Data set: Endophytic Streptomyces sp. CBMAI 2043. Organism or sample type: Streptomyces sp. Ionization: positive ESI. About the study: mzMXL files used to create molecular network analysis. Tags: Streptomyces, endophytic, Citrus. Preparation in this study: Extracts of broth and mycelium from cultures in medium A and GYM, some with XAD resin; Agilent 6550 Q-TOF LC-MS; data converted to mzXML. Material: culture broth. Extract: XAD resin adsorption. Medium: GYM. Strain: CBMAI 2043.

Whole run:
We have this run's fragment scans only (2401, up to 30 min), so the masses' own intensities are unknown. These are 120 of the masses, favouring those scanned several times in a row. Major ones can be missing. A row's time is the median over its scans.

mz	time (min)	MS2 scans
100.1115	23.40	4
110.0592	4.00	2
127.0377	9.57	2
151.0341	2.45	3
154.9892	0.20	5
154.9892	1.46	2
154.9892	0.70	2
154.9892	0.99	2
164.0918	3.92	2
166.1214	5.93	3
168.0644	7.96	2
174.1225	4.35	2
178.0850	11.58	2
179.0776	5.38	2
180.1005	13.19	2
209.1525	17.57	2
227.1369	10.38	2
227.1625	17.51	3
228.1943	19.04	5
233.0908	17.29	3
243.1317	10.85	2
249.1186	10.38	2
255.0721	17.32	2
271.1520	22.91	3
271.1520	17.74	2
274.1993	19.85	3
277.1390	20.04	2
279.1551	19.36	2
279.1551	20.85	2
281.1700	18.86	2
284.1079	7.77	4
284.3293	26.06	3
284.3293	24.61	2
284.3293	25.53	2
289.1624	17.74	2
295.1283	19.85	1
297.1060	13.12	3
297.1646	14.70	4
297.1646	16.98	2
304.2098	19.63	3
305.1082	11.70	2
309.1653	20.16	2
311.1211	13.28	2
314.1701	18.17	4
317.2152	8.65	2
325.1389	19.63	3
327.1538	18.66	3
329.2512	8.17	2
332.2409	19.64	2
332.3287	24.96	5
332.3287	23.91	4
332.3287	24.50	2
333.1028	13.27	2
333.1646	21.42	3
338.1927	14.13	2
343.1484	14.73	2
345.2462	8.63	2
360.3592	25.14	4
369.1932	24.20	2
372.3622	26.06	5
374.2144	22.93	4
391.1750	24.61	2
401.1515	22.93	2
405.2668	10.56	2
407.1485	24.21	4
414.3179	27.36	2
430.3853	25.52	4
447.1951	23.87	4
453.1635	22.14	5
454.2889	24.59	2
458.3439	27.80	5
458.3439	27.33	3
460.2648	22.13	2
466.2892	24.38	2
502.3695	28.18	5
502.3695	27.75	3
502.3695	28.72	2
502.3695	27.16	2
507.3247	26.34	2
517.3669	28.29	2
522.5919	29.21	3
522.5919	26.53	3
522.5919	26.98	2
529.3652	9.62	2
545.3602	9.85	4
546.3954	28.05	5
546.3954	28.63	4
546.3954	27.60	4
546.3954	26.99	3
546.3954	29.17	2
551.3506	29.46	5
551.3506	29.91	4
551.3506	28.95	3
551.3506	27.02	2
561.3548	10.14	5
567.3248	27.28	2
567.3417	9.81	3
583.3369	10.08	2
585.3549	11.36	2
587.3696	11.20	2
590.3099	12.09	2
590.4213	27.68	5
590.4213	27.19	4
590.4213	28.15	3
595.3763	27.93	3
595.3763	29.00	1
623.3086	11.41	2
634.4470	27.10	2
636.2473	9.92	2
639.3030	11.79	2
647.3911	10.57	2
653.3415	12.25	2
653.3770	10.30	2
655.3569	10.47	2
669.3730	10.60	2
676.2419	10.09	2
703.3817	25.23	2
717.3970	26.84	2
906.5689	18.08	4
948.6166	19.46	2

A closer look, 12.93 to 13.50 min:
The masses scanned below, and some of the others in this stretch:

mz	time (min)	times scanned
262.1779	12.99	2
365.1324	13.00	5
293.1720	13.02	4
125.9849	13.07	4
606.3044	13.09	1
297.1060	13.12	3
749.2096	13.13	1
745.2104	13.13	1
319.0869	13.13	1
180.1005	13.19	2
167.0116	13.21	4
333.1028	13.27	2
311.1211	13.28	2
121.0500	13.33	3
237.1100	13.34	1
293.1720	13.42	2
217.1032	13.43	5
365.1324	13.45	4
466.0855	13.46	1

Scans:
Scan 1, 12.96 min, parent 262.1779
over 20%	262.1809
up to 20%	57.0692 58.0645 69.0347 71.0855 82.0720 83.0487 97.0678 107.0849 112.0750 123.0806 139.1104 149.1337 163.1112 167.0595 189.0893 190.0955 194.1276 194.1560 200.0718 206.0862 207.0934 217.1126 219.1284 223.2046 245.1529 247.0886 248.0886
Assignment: Ion formula C16H24NO2+; adduct and structure open.

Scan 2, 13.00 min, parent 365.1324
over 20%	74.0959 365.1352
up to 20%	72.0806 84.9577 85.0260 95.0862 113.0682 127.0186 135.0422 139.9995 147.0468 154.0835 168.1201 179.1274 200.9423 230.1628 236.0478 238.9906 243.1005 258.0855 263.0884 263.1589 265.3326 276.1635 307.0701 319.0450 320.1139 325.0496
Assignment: Best ion formula, uncertain: C20H22NaO5+.

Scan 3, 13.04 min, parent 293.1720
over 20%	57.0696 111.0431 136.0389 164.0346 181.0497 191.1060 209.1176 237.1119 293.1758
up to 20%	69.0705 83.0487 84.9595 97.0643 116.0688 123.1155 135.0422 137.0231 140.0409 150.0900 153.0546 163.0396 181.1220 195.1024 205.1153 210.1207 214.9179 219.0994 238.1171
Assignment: Ion formula C17H25O4+; adduct and structure open. A better scan would help confirm this.
Assigned peaks: 293.1758 precursor; 237.1119 C13H17O4+; 209.1176 C12H17O3+; 195.1024 C11H15O3+; 191.1060 C12H15O2+; 181.1220 C11H17O2+; 181.0497 C9H9O4+; 163.0396 C9H7O3+; 153.0546 C8H9O3+; 137.0231 C7H5O3+; 97.0643 C6H9O+; 83.0487 C5H7O+; 69.0705 C5H9+; 57.0696 C4H9+

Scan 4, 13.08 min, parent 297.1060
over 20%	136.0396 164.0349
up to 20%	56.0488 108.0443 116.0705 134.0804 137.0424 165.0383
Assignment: C13H16N2O6, [M+H]+: methyl 2-[(3-formamido-2-hydroxybenzoyl)amino]-3-hydroxybutanoate or an isomer (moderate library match). O=CNc1cccc(C(=O)NC(C(=O)OC)C(C)O)c1O.
Assigned peaks: 164.0349 C8H6NO3+; 136.0396 C7H6NO2+; 134.0804 C5H12NO3+; 116.0705 C5H10NO2+; 108.0443 C6H6NO+

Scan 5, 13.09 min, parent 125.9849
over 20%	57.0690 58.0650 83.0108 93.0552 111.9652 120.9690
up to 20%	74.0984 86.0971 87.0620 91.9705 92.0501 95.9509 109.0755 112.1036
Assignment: Unassigned.

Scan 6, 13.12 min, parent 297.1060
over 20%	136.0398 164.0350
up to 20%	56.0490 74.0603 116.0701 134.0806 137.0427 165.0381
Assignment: C13H16N2O6, [M+H]+: methyl 2-[(3-formamido-2-hydroxybenzoyl)amino]-3-hydroxybutanoate or an isomer (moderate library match). COC(=O)C(NC(=O)c1cccc(NC=O)c1O)C(C)O.
Assigned peaks: 164.0350 C8H6NO3+; 136.0398 C7H6NO2+; 134.0806 C5H12NO3+; 116.0701 C5H10NO2+; 74.0603 C3H8NO+

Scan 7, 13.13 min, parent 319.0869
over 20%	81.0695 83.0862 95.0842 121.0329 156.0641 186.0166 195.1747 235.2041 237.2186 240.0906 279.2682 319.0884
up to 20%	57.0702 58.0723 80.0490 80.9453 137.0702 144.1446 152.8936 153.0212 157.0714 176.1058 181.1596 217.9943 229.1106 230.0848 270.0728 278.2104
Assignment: Elutes with scan 4, and the two masses fit one molecule, C13H16N2O6, as [M+H]+ there and [M+Na]+ here. That would make the ion C13H16N2NaO6+.

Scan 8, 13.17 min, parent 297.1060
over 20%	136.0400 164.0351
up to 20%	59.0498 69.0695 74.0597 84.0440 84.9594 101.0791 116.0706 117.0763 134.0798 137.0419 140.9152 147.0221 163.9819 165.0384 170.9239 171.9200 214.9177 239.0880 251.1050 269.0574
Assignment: Likely COC(=O)C(NC(=O)c1cccc(NC=O)c1O)C(C)O (C13H16N2O6, [M+H]+). A better scan would help confirm this.
Ranked candidates for C13H16N2O6 [M+H]+: COC(=O)C(NC(=O)c1cccc(NC=O)c1O)C(C)O: 77%; something else: 23%
Assigned peaks: 164.0351 C8H6NO3+ (*C(=O)c1cccc(NC=O)c1O); 136.0400 C7H6NO2+ (*c1cccc(NC=O)c1O); 116.0706 C5H10NO2+; 84.0440 C4H6NO+; 74.0597 C3H8NO+; 69.0695 C5H9+; 59.0498 C3H7O+

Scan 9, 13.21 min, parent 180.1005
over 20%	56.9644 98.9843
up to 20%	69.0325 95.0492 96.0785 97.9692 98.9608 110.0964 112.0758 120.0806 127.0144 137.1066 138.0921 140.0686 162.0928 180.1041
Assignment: Best ion formula, uncertain: C10H14NO2+. Another ion of the same compound would help confirm this. Some main peaks are unassigned, so the spectrum may be mixed.

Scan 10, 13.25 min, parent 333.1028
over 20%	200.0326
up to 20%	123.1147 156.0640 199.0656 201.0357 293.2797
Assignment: Likely formula C14H18N2O6 ([M+Na]+, ion C14H18N2NaO6+). Another ion of the same compound would help confirm this.
Assigned peaks: 200.0326 C9H7NNaO3+; 156.0640 C5H11NNaO3+

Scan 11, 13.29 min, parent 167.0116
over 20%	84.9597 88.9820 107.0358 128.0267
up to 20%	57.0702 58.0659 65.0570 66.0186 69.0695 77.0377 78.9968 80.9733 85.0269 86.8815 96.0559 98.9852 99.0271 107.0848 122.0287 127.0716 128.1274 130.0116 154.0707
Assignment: Unassigned.

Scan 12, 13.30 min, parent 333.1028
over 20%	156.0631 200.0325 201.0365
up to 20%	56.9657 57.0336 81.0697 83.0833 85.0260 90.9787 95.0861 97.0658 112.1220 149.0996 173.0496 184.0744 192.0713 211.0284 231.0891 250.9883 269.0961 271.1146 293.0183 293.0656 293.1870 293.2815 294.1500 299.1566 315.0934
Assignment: Likely formula C14H18N2O6 ([M+Na]+, ion C14H18N2NaO6+). Another ion of the same compound would help confirm this.
Assigned peaks: 231.0891 C13H13NO3+•; 200.0325 C9H7NNaO3+; 156.0631 C5H11NNaO3+; 97.0658 C6H9O+; 95.0861 C7H11+; 90.9787 C3NaO2+; 85.0260 C2H6NaO2+; 81.0697 C6H9+; 57.0336 C3H5O+

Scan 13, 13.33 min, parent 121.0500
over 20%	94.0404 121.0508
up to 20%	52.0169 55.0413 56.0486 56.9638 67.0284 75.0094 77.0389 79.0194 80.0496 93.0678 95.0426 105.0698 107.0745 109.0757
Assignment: Tentatively Purine, c1ncc2nc[nH]c2n1 (C5H4N4, [M+H]+).
Ranked candidates for C5H4N4 [M+H]+: Purine, c1ncc2nc[nH]c2n1: 69%; 2,4,7,8-tetrazabicyclo[4.2.1]nona-1(8),2,4,6(9)-tetraene, C1=NC=Nc2cc1[nH]n2: 3%; something else: 28%
Assigned peaks: 121.0508 precursor; 94.0404 C4H4N3+; 67.0284 C3H3N2+

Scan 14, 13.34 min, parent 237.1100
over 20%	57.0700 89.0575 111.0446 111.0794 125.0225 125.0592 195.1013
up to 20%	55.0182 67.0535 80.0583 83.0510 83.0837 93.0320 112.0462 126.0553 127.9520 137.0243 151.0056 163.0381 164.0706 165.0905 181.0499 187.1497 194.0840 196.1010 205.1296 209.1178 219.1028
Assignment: Ion formula C13H17O4+; adduct and structure open.
Assigned peaks: 219.1028 C13H15O3+; 209.1178 C12H17O3+; 195.1013 C11H15O3+; 181.0499 C9H9O4+; 165.0905 C10H13O2+; 163.0381 C9H7O3+; 137.0243 C7H5O3+; 125.0592 C7H9O2+; 125.0225 C6H5O3+; 111.0446 C6H7O2+; 67.0535 C5H7+; 57.0700 C4H9+; 55.0182 C3H3O+

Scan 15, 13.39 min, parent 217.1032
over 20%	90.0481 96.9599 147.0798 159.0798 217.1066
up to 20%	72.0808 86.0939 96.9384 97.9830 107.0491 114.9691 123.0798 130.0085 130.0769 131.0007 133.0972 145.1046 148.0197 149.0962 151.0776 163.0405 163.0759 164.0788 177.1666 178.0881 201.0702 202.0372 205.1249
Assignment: Not annotated.

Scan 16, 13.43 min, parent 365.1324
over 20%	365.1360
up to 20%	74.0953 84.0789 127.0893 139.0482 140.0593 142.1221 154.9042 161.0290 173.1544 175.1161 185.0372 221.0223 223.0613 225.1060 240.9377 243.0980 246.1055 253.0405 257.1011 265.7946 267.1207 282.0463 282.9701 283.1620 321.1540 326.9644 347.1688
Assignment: Unknown.

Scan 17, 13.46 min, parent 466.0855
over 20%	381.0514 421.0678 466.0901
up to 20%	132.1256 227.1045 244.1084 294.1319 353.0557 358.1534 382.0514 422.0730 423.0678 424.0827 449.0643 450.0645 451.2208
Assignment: Neutral losses: NH3 to 449.0643, CH3NO to 421.0678.

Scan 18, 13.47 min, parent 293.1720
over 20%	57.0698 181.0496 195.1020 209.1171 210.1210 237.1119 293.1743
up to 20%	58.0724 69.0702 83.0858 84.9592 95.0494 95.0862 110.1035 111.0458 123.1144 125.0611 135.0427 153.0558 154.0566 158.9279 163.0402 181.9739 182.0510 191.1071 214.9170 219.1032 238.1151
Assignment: Best ion formula, uncertain: C17H25O4+. A better scan would help confirm this.
Assigned peaks: 293.1743 precursor; 237.1119 C13H17O4+; 209.1171 C12H17O3+; 195.1020 C11H15O3+; 191.1071 C12H15O2+; 181.0496 C9H9O4+; 95.0862 C7H11+; 95.0494 C6H7O+; 83.0858 C6H11+; 69.0702 C5H9+; 57.0698 C4H9+

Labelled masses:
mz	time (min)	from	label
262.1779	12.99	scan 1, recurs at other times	probably C16H24NO2+ (perhaps background, or a peak's tail)
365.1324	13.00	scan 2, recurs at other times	tentatively C20H22NaO5+ (perhaps background, or a peak's tail)
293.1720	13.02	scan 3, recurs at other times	probably C17H25O4+ (perhaps background, or a peak's tail)
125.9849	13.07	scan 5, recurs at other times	no label (perhaps background, or a peak's tail)
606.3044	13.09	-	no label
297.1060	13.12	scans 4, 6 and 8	likely COC(=O)C(NC(=O)c1cccc(NC=O)c1O)C(C)O, C13H16N2O6 [M+H]+
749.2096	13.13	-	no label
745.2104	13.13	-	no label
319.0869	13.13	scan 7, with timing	probably [M+Na]+ of the molecule that gives 297.1060 (likely COC(=O)C(NC(=O)c1cccc(NC=O)c1O)C(C)O)
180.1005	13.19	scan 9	tentatively C10H14NO2+ (the spectrum may be mixed)
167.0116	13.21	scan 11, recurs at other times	no label (perhaps background, or a peak's tail)
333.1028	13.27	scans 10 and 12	probably C14H18N2O6 [M+Na]+
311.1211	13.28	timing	probably [M+H]+ of the molecule that gives 333.1028 (C14H18N2O6)
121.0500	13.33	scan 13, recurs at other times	tentatively Purine, C5H4N4 [M+H]+ (perhaps background, or a peak's tail)
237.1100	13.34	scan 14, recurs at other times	C13H17O4+ (perhaps background, or a peak's tail)
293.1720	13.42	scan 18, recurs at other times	tentatively C17H25O4+ (perhaps background, or a peak's tail)
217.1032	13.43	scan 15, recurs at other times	no label (perhaps background, or a peak's tail)
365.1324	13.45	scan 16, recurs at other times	no label (perhaps background, or a peak's tail)
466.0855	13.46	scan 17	no label

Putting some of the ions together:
- At 13.12 min, 2 masses probably come from one molecule, likely COC(=O)C(NC(=O)c1cccc(NC=O)c1O)C(C)O (C13H16N2O6): 297.1060 [M+H]+ and 319.0869 [M+Na]+.
- At 13.27 min, 2 masses probably come from one molecule, C14H18N2O6: 333.1028 [M+Na]+ and 311.1211 [M+H]+.